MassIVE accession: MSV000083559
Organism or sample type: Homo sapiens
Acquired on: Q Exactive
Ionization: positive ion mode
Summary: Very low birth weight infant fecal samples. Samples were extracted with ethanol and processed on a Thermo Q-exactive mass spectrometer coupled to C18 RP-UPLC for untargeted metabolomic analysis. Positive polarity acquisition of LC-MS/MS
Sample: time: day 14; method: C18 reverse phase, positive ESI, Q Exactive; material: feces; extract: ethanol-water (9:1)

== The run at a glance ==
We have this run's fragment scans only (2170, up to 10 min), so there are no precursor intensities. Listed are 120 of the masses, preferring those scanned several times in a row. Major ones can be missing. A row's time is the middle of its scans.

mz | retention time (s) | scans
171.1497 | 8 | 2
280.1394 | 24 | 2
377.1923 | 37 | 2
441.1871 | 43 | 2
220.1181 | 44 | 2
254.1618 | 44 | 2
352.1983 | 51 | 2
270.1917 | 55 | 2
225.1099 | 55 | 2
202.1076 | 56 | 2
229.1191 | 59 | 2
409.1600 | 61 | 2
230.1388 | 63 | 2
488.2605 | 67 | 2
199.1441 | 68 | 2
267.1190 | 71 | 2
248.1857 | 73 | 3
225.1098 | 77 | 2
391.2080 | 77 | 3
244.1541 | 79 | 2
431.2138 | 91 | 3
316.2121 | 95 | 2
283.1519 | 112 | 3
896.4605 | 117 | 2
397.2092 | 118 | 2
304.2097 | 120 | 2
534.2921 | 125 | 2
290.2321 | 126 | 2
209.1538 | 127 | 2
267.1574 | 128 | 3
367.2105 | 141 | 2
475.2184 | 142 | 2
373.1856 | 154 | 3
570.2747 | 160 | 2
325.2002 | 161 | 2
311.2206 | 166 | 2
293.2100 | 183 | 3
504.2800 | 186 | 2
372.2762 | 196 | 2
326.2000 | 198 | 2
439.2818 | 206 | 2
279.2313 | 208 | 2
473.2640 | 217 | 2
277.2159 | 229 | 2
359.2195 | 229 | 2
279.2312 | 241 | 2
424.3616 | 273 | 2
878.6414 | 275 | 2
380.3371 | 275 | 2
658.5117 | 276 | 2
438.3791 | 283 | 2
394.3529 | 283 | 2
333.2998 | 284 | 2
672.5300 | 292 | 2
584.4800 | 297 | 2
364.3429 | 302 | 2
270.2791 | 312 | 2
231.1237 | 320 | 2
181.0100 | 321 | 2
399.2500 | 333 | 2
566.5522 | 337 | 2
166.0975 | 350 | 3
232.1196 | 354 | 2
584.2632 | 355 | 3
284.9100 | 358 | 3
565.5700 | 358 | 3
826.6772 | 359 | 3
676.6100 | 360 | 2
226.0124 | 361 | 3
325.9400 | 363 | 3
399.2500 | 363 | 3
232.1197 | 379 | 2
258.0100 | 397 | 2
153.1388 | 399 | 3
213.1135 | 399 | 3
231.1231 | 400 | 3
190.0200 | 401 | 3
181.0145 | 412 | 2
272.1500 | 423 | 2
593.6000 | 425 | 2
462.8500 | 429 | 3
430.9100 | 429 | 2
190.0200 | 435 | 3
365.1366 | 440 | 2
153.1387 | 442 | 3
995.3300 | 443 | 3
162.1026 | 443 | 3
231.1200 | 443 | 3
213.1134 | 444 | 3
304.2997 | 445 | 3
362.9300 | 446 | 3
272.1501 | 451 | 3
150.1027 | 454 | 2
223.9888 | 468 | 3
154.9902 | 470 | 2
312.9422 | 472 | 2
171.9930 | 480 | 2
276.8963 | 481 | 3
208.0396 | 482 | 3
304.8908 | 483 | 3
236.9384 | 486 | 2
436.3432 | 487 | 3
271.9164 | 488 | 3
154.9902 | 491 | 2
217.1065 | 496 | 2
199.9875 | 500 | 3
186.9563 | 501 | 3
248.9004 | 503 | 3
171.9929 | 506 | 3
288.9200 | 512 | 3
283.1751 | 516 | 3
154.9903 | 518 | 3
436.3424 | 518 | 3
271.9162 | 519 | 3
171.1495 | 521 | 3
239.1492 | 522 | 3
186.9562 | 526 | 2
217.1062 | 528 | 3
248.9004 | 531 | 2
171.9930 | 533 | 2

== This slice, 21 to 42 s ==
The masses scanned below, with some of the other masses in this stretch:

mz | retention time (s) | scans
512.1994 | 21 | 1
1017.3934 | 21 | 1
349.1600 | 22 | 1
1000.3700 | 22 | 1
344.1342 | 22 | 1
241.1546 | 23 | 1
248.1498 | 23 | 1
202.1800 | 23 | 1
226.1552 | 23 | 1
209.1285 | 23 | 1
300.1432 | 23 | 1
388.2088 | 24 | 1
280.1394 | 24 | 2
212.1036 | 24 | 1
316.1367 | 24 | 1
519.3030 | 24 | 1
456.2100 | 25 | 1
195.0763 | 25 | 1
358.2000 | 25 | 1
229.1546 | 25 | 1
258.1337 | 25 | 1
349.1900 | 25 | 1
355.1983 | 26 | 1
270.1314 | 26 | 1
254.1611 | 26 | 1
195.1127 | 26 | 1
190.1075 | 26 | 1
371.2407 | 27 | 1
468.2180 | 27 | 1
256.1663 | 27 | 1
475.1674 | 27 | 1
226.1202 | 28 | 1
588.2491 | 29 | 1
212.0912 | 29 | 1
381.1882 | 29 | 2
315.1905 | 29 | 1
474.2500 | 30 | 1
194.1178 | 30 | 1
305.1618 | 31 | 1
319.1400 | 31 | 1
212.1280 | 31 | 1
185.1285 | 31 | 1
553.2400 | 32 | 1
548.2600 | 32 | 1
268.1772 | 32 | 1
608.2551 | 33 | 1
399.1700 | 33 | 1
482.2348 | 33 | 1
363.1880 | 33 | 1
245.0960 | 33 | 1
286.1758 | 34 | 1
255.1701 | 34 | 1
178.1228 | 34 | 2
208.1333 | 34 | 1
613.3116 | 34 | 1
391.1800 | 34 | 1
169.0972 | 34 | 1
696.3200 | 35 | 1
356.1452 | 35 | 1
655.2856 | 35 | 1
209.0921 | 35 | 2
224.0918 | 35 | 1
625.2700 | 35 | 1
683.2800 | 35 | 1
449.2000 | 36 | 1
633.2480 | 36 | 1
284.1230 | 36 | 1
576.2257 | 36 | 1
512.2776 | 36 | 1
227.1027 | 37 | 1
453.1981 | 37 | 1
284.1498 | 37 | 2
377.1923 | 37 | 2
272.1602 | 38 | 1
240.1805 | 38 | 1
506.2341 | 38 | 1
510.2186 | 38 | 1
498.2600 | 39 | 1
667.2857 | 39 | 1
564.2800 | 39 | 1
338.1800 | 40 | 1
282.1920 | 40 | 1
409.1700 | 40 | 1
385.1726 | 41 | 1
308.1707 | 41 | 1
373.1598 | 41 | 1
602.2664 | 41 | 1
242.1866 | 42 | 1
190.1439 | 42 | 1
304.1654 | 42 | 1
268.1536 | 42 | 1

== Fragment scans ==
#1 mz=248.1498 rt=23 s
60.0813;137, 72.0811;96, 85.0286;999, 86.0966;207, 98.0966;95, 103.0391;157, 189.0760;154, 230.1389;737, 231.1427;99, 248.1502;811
acylcarnitine; CAR 4:0;O; C11H21NO5; [M+H]+.
Peaks: 60.0813 C3H10N+ (C8H12O5 lost); 72.0811 C4H10N+ (C7H12O5 lost); 85.0286 C4H5O2+ (C7H17NO3 lost); 86.0966 C5H12N+ (C6H10O5 lost); 98.0966 C6H12N+ (C5H10O5 lost); 103.0391 C4H7O3+ (C7H15NO2 lost); 189.0760 C8H13O5+ (C3H9N lost); 230.1389 C11H20NO4+ (H2O lost); 248.1502 C11H22NO5+ precursor

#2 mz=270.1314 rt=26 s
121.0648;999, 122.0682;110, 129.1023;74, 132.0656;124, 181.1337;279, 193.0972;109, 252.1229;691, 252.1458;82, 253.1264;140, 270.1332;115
Appears at about the same time as scan 1, and the two masses fit one molecule, C11H21NO5, as [M+H]+ there and [M+Na]+ here. From this scan alone: Likely formula C13H19NO5 ([M+H]+, ion C13H20NO5+). (p = 0.93).
Peaks: 121.0648 C8H9O+ (C5H11NO4 lost); 132.0656 C5H10NO3+ (C8H10O2 lost); 252.1229 C13H18NO4+ (H2O lost); 270.1332 C13H20NO5+ precursor

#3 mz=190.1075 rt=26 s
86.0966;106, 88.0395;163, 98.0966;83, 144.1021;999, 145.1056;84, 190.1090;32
Ion formula C8H16NO4+; adduct and structure open. (p = 1.00).
Peaks: 86.0966 C5H12N+ (C3H4O4 lost); 88.0395 C3H6NO2+ (C5H10O2 lost); 98.0966 C6H12N+ (C2H4O4 lost); 144.1021 C7H14NO2+ (CH2O2 lost); 190.1090 C8H16NO4+ precursor

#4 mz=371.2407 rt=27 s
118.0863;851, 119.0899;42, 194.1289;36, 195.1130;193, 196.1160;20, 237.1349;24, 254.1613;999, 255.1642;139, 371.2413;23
By mass alone: 118.0863 C5H12NO2+.

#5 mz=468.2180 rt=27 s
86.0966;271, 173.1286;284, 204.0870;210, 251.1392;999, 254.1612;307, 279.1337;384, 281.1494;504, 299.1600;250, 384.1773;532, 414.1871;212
Likely formula C18H33N3O11 ([M+H]+, ion C18H34N3O11+). (p = 0.78).
Peaks: 86.0966 C5H12N+; 173.1286 C8H17N2O2+; 204.0870 C8H14NO5+; 251.1392 C13H19N2O3+; 254.1612 C10H24NO6+; 299.1600 C14H23N2O5+ (C4H11NO6 lost); 384.1773 C17H26N3O7+; 414.1871 C18H28N3O8+ (3 H2O lost)

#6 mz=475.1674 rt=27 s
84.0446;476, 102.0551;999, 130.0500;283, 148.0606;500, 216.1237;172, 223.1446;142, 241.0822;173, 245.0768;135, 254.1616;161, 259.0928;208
Likely formula C18H26N4O11 ([M+H]+, ion C18H27N4O11+). (p = 0.81).
Peaks: 84.0446 C4H6NO+; 102.0551 C4H8NO2+; 130.0500 C5H8NO3+; 148.0606 C5H10NO4+; 216.1237 C10H18NO4+; 223.1446 C12H19N2O2+; 241.0822 C10H13N2O5+; 245.0768 C9H13N2O6+; 254.1616 C13H22N2O3+•; 259.0928 C10H15N2O6+

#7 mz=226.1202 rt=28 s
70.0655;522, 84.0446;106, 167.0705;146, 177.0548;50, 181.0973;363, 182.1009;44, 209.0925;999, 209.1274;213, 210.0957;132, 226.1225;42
Likely formula C10H15N3O3 ([M+H]+, ion C10H16N3O3+). (p = 0.84). Likely class: Carboxylic acids and derivatives.
Peaks: 70.0655 C4H8N+ (C6H8N2O3 lost); 84.0446 C4H6NO+ (C6H10N2O2 lost); 167.0705 C9H11O3+ (CH5N3 lost); 181.0973 C9H13N2O2+ (CH3NO lost); 209.0925 C10H13N2O3+ (NH3 lost)
Chance of each structure for C10H15N3O3 [M+H]+: 0.20 NC(=O)CCC1NC(=O)C2CCCN2C1=O (in silico); 0.04 NC(=O)C1CCC(=O)N2CCCC2C(=O)N1; 0.03 NC(=O)C1CCCN1C(=O)C1CCC(=O)N1; 0.73 other

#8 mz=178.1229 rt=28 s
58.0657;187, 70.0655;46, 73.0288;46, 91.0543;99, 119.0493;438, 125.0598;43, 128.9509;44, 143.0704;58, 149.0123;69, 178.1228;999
Likely formula C11H16NO ([M]+, ion C11H16NO+). (p = 0.80).
Peaks: 58.0657 C3H8N+ (C8H8O lost); 70.0655 C4H8N+ (C7H8O lost); 91.0543 C7H7+ (C4H9NO lost); 119.0493 C8H7O+ (C3H9N lost); 178.1228 C11H16NO+ precursor
Chance of each structure for C11H16NO [M]+: 0.50 trimethyl(phenacyl)azanium, C[N+](C)(C)CC(=O)c1ccccc1; 0.50 other

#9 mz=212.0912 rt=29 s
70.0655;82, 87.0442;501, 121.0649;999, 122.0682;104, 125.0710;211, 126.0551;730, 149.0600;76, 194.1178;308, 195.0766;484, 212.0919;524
Ion formula C10H14NO4+; adduct and structure open. (p = 0.95).
Peaks: 70.0655 C4H8N+ (C6H6O4 lost); 87.0442 C4H7O2+ (C6H7NO2 lost); 121.0649 C8H9O+ (C2H5NO3 lost); 126.0551 C6H8NO2+ (C4H6O2 lost); 149.0600 C9H9O2+ (CH5NO2 lost); 212.0919 C10H14NO4+ precursor

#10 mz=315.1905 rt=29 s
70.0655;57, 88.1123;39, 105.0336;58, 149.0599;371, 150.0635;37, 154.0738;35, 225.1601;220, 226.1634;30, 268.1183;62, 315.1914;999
By mass alone: 88.1123 C5H14N+, 70.0655 C4H8N+. Possible markers: 70.0655 (proline immonium). Candidate ion formulas, none certain: C15H27N2O5+, score 0.13.

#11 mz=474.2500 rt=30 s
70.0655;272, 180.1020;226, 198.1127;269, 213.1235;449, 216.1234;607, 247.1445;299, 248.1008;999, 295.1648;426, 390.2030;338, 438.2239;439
By mass alone: 70.0655 C4H8N+. Possible markers: 70.0655 (proline immonium).

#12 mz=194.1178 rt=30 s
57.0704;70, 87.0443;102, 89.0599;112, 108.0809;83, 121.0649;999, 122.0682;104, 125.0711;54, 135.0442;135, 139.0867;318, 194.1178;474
Ion formula C11H16NO2+; adduct and structure open. (p = 0.99).
Peaks: 57.0704 C4H9+ (C7H7NO2 lost); 87.0443 C4H7O2+ (C7H9N lost); 108.0809 C7H10N+ (C4H6O2 lost); 121.0649 C8H9O+ (C3H7NO lost); 135.0442 C8H7O2+ (C3H9N lost); 194.1178 C11H16NO2+ precursor
Chance of each structure for C11H15NO2 [M+H]+: 0.16 N-[2-(4-hydroxyphenyl)ethyl]-N-methylacetamide, CC(=O)N(C)CCc1ccc(O)cc1; 0.04 N-[2-(4-hydroxyphenyl)ethyl]propanamide, CCC(=O)NCCc1ccc(O)cc1; 0.80 other

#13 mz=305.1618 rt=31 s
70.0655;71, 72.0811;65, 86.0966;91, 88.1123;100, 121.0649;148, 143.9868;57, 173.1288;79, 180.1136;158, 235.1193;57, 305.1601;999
Best ion formula, uncertain: C15H21N4O3+. (p = 0.70).
Peaks: 70.0655 C4H8N+; 72.0811 C4H10N+; 86.0966 C5H12N+; 88.1123 C5H14N+; 121.0649 C8H9O+ (C7H12N4O2 lost); 173.1288 C8H17N2O2+ (C7H4N2O lost); 180.1136 C9H14N3O+ (C6H7NO2 lost); 235.1193 C11H15N4O2+ (C4H6O lost); 305.1601 C15H21N4O3+ precursor

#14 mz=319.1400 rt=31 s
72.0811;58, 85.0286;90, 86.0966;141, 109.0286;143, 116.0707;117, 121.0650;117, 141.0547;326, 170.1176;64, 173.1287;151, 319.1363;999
By mass alone: 116.0707 C5H10NO2+, 109.0286 C6H5O2+, 86.0966 C5H12N+, 85.0286 C4H5O2+, 72.0811 C4H10N+. Possible markers: 86.0966 (leucine or isoleucine immonium). Candidate ion formulas, none certain: C15H19N4O4+, score 0.42.

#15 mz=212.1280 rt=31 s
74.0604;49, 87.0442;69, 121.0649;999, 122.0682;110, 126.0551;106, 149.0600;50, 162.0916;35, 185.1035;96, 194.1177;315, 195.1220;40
Ion formula C11H18NO3+; adduct and structure open. (p = 1.00).
Peaks: 74.0604 C3H8NO+ (C8H10O2 lost); 87.0442 C4H7O2+ (C7H11NO lost); 121.0649 C8H9O+ (C3H9NO2 lost); 126.0551 C6H8NO2+ (C5H10O lost); 149.0600 C9H9O2+; 194.1177 C11H16NO2+ (H2O lost)

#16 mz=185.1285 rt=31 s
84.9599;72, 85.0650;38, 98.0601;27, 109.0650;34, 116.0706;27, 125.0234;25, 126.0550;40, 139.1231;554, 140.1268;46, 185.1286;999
Likely formula C9H16N2O2 ([M+H]+, ion C9H17N2O2+). (p = 0.91).
Peaks: 85.0650 C5H9O+ (C4H8N2O lost); 98.0601 C5H8NO+ (C4H9NO lost); 109.0650 C7H9O+ (C2H8N2O lost); 116.0706 C5H10NO2+ (C4H7N lost); 126.0550 C6H8NO2+ (C3H9N lost); 139.1231 C8H15N2+ (CH2O2 lost); 185.1286 C9H17N2O2+ precursor
Chance of each structure for C9H16N2O2 [M+H]+: 0.07 2-(3-cyanopropylamino)-3-methylbutanoic acid, CC(C)C(NCCCC#N)C(=O)O; 0.04 1-pyrrolidin-1-ylpyrrolidine-2-carboxylic acid, O=C(O)C1CCCN1N1CCCC1; 0.89 other

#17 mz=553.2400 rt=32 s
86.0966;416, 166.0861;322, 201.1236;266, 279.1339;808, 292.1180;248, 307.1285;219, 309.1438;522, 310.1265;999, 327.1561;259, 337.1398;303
By mass alone: 86.0966 C5H12N+. Possible markers: 86.0966 (leucine or isoleucine immonium). Candidate ion formulas, none certain: C26H37N2O11+, score 0.13.

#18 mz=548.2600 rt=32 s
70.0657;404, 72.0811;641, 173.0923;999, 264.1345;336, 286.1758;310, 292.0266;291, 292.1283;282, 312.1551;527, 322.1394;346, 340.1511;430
By mass alone: 72.0811 C4H10N+, 70.0657 C4H8N+. Possible markers: 70.0657 (proline immonium).

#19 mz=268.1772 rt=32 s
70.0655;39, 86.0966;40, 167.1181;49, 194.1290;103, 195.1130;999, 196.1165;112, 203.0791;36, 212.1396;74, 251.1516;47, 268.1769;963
Best ion formula, uncertain: C11H26NO6+. A better scan would help confirm this. Much of the strong signal is not assigned to this ion.

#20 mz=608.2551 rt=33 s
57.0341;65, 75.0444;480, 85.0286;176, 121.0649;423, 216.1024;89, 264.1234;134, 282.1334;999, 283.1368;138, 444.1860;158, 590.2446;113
Likely formula C26H41NO15 ([M+H]+, ion C26H42NO15+). (p = 0.97).
Peaks: 57.0341 C3H5O+; 75.0444 C3H7O2+; 85.0286 C4H5O2+; 121.0649 C8H9O+; 216.1024 C13H14NO2+; 264.1234 C14H18NO4+; 282.1334 C14H20NO5+; 444.1860 C20H30NO10+ (C6H12O5 lost); 590.2446 C26H40NO14+ (H2O lost)

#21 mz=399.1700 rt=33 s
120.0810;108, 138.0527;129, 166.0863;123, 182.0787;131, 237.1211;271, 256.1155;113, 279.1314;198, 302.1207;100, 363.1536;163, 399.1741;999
By mass alone: 120.0810 C8H10N+. Possible markers: 120.0810 (phenylalanine immonium).

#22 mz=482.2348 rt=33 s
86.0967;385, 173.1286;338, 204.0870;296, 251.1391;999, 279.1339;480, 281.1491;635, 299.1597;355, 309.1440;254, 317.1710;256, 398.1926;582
By mass alone: 86.0967 C5H12N+. Possible markers: 86.0967 (leucine or isoleucine immonium).

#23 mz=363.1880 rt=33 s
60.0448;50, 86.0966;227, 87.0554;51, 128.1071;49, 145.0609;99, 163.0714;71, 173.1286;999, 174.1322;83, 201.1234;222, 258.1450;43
Likely formula C14H26N4O7 ([M+H]+, ion C14H27N4O7+). (p = 0.82).
Peaks: 60.0448 C2H6NO+; 86.0966 C5H12N+; 87.0554 C3H7N2O+; 128.1071 C7H14NO+; 145.0609 C5H9N2O3+; 163.0714 C5H11N2O4+; 173.1286 C8H17N2O2+ (C6H10N2O5 lost); 201.1234 C9H17N2O3+ (C5H10N2O4 lost); 258.1450 C11H20N3O4+ (C3H7NO3 lost)

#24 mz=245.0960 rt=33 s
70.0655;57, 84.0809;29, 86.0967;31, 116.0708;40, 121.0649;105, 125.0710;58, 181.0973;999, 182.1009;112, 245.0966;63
[M+H]+ of C10H16N2O3S; a weak lead is Cyclo(L-Pro-OMet), C[S+]([O-])CCC1NC(=O)C2CCCN2C1=O or something close to it. (p = 0.60).
Peaks: 70.0655 C4H8N+ (C6H9NO3S lost); 121.0649 C8H9O+ (C2H8N2O2S lost); 125.0710 C6H9N2O+ (C4H8O2S lost); 181.0973 C9H13N2O2+ (CH4OS lost); 245.0966 C10H17N2O3S+ precursor

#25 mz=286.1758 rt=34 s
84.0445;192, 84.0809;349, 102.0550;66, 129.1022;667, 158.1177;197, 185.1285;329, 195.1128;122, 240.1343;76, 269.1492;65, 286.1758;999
Best ion formula, uncertain: C13H24N3O4+. A better scan would help confirm this. (p = 0.90).
Peaks: 84.0445 C4H6NO+; 84.0809 C5H10N+; 102.0550 C4H8NO2+ (C9H16N2O2 lost); 129.1022 C6H13N2O+ (C7H11NO3 lost); 158.1177 C8H16NO2+ (C5H8N2O2 lost); 185.1285 C9H17N2O2+ (C4H7NO2 lost); 195.1128 C10H15N2O2+ (C3H9NO2 lost); 240.1343 C11H18N3O3+ (C2H6O lost); 269.1492 C13H21N2O4+ (NH3 lost); 286.1758 C13H24N3O4+ precursor

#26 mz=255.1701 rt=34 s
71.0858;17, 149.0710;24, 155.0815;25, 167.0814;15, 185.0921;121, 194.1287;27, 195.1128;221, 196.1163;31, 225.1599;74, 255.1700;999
Best ion formula, uncertain: C13H23N2O3+. (p = 0.53).
Peaks: 71.0858 C5H11+ (C8H12N2O3 lost); 155.0815 C7H11N2O2+ (C6H12O lost); 167.0814 C8H11N2O2+ (C5H12O lost); 185.0921 C8H13N2O3+ (C5H10 lost); 195.1128 C10H15N2O2+ (C3H8O lost); 225.1599 C12H21N2O2+ (CH2O lost); 255.1700 C13H23N2O3+ precursor

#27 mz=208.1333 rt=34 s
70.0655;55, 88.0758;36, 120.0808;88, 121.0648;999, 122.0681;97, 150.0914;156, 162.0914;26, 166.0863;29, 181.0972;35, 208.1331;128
Ion formula C12H18NO2+; adduct and structure open. (p = 1.00).
Peaks: 70.0655 C4H8N+ (C8H10O2 lost); 120.0808 C8H10N+ (C4H8O2 lost); 121.0648 C8H9O+ (C4H9NO lost); 150.0914 C9H12NO+ (C3H6O lost); 208.1331 C12H18NO2+ precursor

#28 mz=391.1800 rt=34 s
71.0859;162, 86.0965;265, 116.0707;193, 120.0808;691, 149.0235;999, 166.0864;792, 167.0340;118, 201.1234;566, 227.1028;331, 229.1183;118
By mass alone: 120.0808 C8H10N+, 116.0707 C5H10NO2+, 86.0965 C5H12N+, 71.0859 C5H11+. Possible markers: 120.0808 (phenylalanine immonium), 86.0965 (leucine or isoleucine immonium).

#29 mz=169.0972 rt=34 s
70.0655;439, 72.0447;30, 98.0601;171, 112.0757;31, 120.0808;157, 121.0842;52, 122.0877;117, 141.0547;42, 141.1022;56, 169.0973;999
Likely formula C8H12N2O2 ([M+H]+, ion C8H13N2O2+). (p = 0.94). Likely class: Carboxylic acids and derivatives.
Peaks: 70.0655 C4H8N+ (C4H5NO2 lost); 72.0447 C3H6NO+ (C5H7NO lost); 98.0601 C5H8NO+ (C3H5NO lost); 112.0757 C6H10NO+ (C2H3NO lost); 141.1022 C7H13N2O+ (CO lost); 169.0973 C8H13N2O2+ precursor
Chance of each structure for C8H12N2O2 [M+H]+: 0.48 Cyclo(-Ala-Pro), CC1N=C(O)C2CCCN2C1=O; 0.52 other

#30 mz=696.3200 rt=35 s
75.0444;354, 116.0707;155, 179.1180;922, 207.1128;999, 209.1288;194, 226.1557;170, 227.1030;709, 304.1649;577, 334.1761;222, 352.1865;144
By mass alone: 116.0707 C5H10NO2+, 75.0444 C3H7O2+.

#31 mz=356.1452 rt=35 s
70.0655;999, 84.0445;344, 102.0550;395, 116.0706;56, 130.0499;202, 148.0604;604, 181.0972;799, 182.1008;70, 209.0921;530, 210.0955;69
Likely formula C15H21N3O7 ([M+H]+, ion C15H22N3O7+). (p = 0.93). Likely class: Polypeptides.
Peaks: 70.0655 C4H8N+; 84.0445 C4H6NO+; 102.0550 C4H8NO2+; 116.0706 C5H10NO2+; 130.0499 C5H8NO3+; 148.0604 C5H10NO4+; 181.0972 C9H13N2O2+ (C6H9NO5 lost); 209.0921 C10H13N2O3+ (C5H9NO4 lost)
Chance of each structure: 0.18 O=C(O)CCC(NC(=O)C1CCCN1C(=O)C1CCC(=O)N1)C(=O)O as [M+H]+ (in silico); 0.04 Glu-Pro-Glu, NC(CCC(=O)O)C(=O)N1CCCC1C(=O)NC(CCC(=O)O)C(=O)O as [M+H-H2O]+; 0.78 other

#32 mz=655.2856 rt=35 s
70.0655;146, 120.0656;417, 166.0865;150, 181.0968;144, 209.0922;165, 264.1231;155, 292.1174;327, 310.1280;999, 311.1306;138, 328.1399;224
Best ion formula, uncertain: C35H39N6O7+. (p = 0.69).
Peaks: 70.0655 C4H8N+; 120.0656 C4H10NO3+; 166.0865 C9H12NO2+; 181.0968 C9H13N2O2+; 209.0922 C10H13N2O3+; 292.1174 C15H18NO5+; 310.1280 C15H20NO6+

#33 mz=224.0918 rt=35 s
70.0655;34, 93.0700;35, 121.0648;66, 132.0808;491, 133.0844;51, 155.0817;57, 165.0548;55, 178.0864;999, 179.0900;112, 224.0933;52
Tentatively 2-(carboxymethylamino)-3-phenylpropanoic acid, O=C(O)CNC(Cc1ccccc1)C(=O)O (C11H13NO4, [M+H]+). (p = 0.50). Likely class: Carboxylic acids and derivatives.
Peaks: 121.0648 C8H9O+ (C3H5NO3 lost); 132.0808 C9H10N+ (C2H4O4 lost); 165.0548 C9H9O3+ (C2H5NO lost); 178.0864 C10H12NO2+ (CH2O2 lost); 224.0933 C11H14NO4+ precursor
Chance of each structure for C11H13NO4 [M+H]+: 0.50 2-(carboxymethylamino)-3-phenylpropanoic acid, O=C(O)CNC(Cc1ccccc1)C(=O)O; 0.50 other

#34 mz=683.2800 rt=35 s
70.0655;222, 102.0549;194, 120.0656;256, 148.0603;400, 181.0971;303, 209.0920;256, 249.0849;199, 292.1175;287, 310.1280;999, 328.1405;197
By mass alone: 120.0656 C4H10NO3+, 102.0549 C4H8NO2+, 70.0655 C4H8N+. Possible markers: 70.0655 (proline immonium).

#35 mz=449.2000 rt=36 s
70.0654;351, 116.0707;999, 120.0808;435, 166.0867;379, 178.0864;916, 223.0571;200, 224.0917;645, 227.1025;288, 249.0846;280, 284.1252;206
By mass alone: 120.0808 C8H10N+, 116.0707 C5H10NO2+, 70.0654 C4H8N+. Possible markers: 120.0808 (phenylalanine immonium), 70.0654 (proline immonium).

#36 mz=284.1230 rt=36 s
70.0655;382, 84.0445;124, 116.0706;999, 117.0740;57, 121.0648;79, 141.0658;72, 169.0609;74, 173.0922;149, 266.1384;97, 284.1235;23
[M+H]+ of C12H17N3O5; a weak lead is O=C1CCC(C(=O)NCC(=O)N2CCCC2C(=O)O)N1 or something close to it. (p = 0.51).
Peaks: 70.0655 C4H8N+; 84.0445 C4H6NO+; 116.0706 C5H10NO2+ (C7H8N2O3 lost); 121.0648 C8H9O+ (C4H9N3O4 lost); 141.0658 C6H9N2O2+ (C6H9NO3 lost); 169.0609 C7H9N2O3+ (C5H9NO2 lost); 173.0922 C7H13N2O3+ (C5H5NO2 lost); 284.1235 C12H18N3O5+ precursor

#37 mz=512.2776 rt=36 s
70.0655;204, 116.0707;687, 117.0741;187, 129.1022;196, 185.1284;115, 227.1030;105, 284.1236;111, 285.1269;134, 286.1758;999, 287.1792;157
By mass alone: 116.0707 C5H10NO2+, 70.0655 C4H8N+. Possible markers: 70.0655 (proline immonium).

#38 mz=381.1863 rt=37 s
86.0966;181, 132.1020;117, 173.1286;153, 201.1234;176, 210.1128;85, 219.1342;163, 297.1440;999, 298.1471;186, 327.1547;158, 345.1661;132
Likely formula C15H28N2O9 ([M+H]+, ion C15H29N2O9+). (p = 0.91). Likely class: Carboxylic acids and derivatives.
Peaks: 86.0966 C5H12N+; 132.1020 C6H14NO2+; 173.1286 C8H17N2O2+; 201.1234 C9H17N2O3+ (C6H12O6 lost); 219.1342 C9H19N2O4+ (C6H10O5 lost); 297.1440 C14H21N2O5+; 327.1547 C15H23N2O6+ (3 H2O lost); 345.1661 C15H25N2O7+ (2 H2O lost)

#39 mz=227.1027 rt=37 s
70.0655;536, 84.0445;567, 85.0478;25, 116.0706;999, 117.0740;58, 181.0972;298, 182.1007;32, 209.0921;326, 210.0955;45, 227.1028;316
C10H14N2O4, seen as [M+H]+. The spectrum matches PyroGlu-Pro, O=C1CCC(C(=O)N2CCCC2C(=O)O)N1 (MSI level 2). Regioisomers cannot be ruled out by MS2.
Peaks: 70.0655 C4H8N+ pyrrolinium (proline/pyrrolidine immonium); 84.0445 C4H6NO+ (C6H9NO3 lost); 116.0706 C5H10NO2+ (C5H5NO2 lost); 181.0972 C9H13N2O2+ (CH2O2 lost); 209.0921 C10H13N2O3+ (H2O lost); 227.1028 C10H15N2O4+ precursor

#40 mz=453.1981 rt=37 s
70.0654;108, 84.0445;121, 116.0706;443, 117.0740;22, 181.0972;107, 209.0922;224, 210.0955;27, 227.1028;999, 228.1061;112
Comes out with scan 39, and the two masses fit one molecule, C10H14N2O4, as [M+H]+ there and [2M+H]+ here. The ion is then C20H29N4O8+.
Peaks: 70.0654 C4H8N+; 84.0445 C4H6NO+; 116.0706 C5H10NO2+; 181.0972 C9H13N2O2+; 209.0922 C10H13N2O3+; 227.1028 C10H15N2O4+

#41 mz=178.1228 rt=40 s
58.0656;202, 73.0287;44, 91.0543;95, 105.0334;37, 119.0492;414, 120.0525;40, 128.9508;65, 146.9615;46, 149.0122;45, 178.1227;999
Likely formula C11H16NO ([M]+, ion C11H16NO+). (p = 0.83).
Peaks: 58.0656 C3H8N+ (C8H8O lost); 91.0543 C7H7+ (C4H9NO lost); 105.0334 C7H5O+ (C4H11N lost); 119.0492 C8H7O+ (C3H9N lost); 178.1227 C11H16NO+ precursor
Chance of each structure for C11H16NO [M]+: 0.52 trimethyl(phenacyl)azanium, C[N+](C)(C)CC(=O)c1ccccc1; 0.48 other

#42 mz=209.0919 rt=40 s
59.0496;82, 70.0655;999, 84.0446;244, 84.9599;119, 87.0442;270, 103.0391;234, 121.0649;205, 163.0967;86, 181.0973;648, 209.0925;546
Appears at about the same time as scan 39, and together they fit one molecule, C10H14N2O4, as [M+H]+ there and [M+H-H2O]+ here. So this ion is probably C10H13N2O3+.
Peaks: 59.0496 C3H7O+ (C7H6N2O2 lost); 70.0655 C4H8N+ (C6H5NO3 lost); 84.0446 C4H6NO+ (C6H7NO2 lost); 87.0442 C4H7O2+ (C6H6N2O lost); 103.0391 C4H7O3+ (C6H6N2 lost); 121.0649 C8H9O+ (C2H4N2O2 lost); 181.0973 C9H13N2O2+ (CO lost); 209.0925 C10H13N2O3+ precursor
Chance of each structure: 0.23 1,7-diazatricyclo[7.3.0.03,7]dodecane-2,6,8-trione, O=C1C2CCC(=O)N2C(=O)C2CCCN12 as [M+H]+; 0.06 Cyclo(Pro-Glu), O=C(O)CCC1NC(=O)C2CCCN2C1=O as [M+H-H2O]+; 0.03 PyroGlu-Pro, O=C1CCC(C(=O)N2CCCC2C(=O)O)N1 as [M+H-H2O]+; 0.68 other

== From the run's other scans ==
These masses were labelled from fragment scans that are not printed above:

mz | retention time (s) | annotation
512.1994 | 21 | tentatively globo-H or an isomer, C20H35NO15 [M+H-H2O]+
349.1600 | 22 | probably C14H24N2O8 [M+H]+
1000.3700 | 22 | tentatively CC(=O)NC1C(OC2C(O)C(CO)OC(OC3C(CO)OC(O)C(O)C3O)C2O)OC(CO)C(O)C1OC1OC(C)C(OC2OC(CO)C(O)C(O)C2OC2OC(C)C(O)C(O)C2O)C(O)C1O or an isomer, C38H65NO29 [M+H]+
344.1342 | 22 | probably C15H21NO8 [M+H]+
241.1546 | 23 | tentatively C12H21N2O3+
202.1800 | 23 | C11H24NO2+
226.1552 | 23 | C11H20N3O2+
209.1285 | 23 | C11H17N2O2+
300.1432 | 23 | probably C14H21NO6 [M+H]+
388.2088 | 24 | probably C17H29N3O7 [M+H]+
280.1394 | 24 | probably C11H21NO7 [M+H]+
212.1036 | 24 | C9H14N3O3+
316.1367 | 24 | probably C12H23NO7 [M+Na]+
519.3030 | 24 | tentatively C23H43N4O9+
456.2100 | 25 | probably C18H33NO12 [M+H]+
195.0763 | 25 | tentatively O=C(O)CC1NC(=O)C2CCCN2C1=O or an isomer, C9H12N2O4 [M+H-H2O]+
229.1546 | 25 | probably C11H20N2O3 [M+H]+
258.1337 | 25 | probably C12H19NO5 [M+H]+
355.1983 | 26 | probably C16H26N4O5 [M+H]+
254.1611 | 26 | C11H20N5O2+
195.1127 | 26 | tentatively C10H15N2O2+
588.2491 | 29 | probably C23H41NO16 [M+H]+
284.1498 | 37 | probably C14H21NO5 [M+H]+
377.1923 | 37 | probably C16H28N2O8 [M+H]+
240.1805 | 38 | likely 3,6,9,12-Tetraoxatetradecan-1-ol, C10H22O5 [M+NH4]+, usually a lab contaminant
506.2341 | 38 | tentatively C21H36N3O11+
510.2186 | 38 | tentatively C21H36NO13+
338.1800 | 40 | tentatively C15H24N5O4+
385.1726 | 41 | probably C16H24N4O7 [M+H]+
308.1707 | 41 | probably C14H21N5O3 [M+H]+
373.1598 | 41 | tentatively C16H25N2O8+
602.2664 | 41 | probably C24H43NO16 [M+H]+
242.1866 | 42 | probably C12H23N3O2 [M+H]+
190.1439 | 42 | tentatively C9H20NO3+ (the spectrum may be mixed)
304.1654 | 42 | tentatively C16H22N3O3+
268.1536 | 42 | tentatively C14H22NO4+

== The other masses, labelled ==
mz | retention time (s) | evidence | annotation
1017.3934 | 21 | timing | probably [M+NH4]+ of the molecule that gives 1000.3700 (C38H65NO29)
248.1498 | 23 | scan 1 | CAR 4:0;O, C11H21NO5 [M+H]+
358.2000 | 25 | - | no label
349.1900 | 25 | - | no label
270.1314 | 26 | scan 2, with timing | probably C13H19NO5 [M+H]+, though it may just be [M+Na]+ of the molecule that gives 248.1498 (CAR 4:0;O)
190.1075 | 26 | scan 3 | C8H16NO4+
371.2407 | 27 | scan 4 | no label
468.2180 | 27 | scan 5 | probably C18H33N3O11 [M+H]+
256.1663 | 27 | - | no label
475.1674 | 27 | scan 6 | probably C18H26N4O11 [M+H]+
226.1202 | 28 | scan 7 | probably C10H15N3O3 [M+H]+
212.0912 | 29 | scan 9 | C10H14NO4+
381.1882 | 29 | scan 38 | probably C15H28N2O9 [M+H]+
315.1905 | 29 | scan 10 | no label
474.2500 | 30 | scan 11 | no label
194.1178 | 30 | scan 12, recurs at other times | C11H16NO2+ (perhaps background, or a peak's tail)
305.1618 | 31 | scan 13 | tentatively C15H21N4O3+
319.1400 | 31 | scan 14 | no label
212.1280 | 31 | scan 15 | C11H18NO3+
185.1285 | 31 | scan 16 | probably C9H16N2O2 [M+H]+
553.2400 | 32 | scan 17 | no label
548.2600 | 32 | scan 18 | no label
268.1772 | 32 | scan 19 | tentatively C11H26NO6+ (the spectrum may be mixed)
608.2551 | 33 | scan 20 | probably C26H41NO15 [M+H]+
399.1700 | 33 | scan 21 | no label
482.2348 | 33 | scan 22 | no label
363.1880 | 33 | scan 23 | probably C14H26N4O7 [M+H]+
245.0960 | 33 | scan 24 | tentatively Cyclo(L-Pro-OMet) or an isomer, C10H16N2O3S [M+H]+
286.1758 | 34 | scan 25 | tentatively C13H24N3O4+
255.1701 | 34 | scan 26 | tentatively C13H23N2O3+
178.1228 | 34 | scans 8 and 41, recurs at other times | probably C11H16NO [M]+ (perhaps background, or a peak's tail)
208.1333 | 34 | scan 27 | C12H18NO2+
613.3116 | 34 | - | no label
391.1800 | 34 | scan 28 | no label
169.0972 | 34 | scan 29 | probably C8H12N2O2 [M+H]+
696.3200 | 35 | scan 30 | no label
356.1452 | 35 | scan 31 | probably C15H21N3O7 [M+H]+
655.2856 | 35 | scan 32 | tentatively C35H39N6O7+
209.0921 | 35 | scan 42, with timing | probably [M+H-H2O]+ of the molecule that gives 227.1027 (putatively PyroGlu-Pro)
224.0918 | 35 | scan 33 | tentatively 2-(carboxymethylamino)-3-phenylpropanoic acid, C11H13NO4 [M+H]+
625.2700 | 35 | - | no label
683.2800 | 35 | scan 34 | no label
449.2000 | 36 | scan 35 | no label
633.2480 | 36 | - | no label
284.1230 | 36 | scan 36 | tentatively O=C1CCC(C(=O)NCC(=O)N2CCCC2C(=O)O)N1 or an isomer, C12H17N3O5 [M+H]+
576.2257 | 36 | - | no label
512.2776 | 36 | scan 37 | no label
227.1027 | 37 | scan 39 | putatively PyroGlu-Pro, C10H14N2O4 [M+H]+
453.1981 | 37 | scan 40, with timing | probably [2M+H]+ of the molecule that gives 227.1027 (putatively PyroGlu-Pro)
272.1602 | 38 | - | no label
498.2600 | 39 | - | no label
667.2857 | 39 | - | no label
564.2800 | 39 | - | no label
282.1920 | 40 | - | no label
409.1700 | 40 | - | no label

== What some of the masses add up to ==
- At 22 s, 2 masses probably come from one molecule, tentatively CC(=O)NC1C(OC2C(O)C(CO)OC(OC3C(CO)OC(O)C(O)C3O)C2O)OC(CO)C(O)C1OC1OC(C)C(OC2OC(CO)C(O)C(O)C2OC2OC(C)C(O)C(O)C2O)C(O)C1O or an isomer (C38H65NO29): 1000.3700 [M+H]+ and 1017.3934 [M+NH4]+.
- At 37 s, 3 masses probably come from one molecule, putatively PyroGlu-Pro (C10H14N2O4): 227.1027 [M+H]+, 209.0921 [M+H-H2O]+ and 453.1981 [2M+H]+.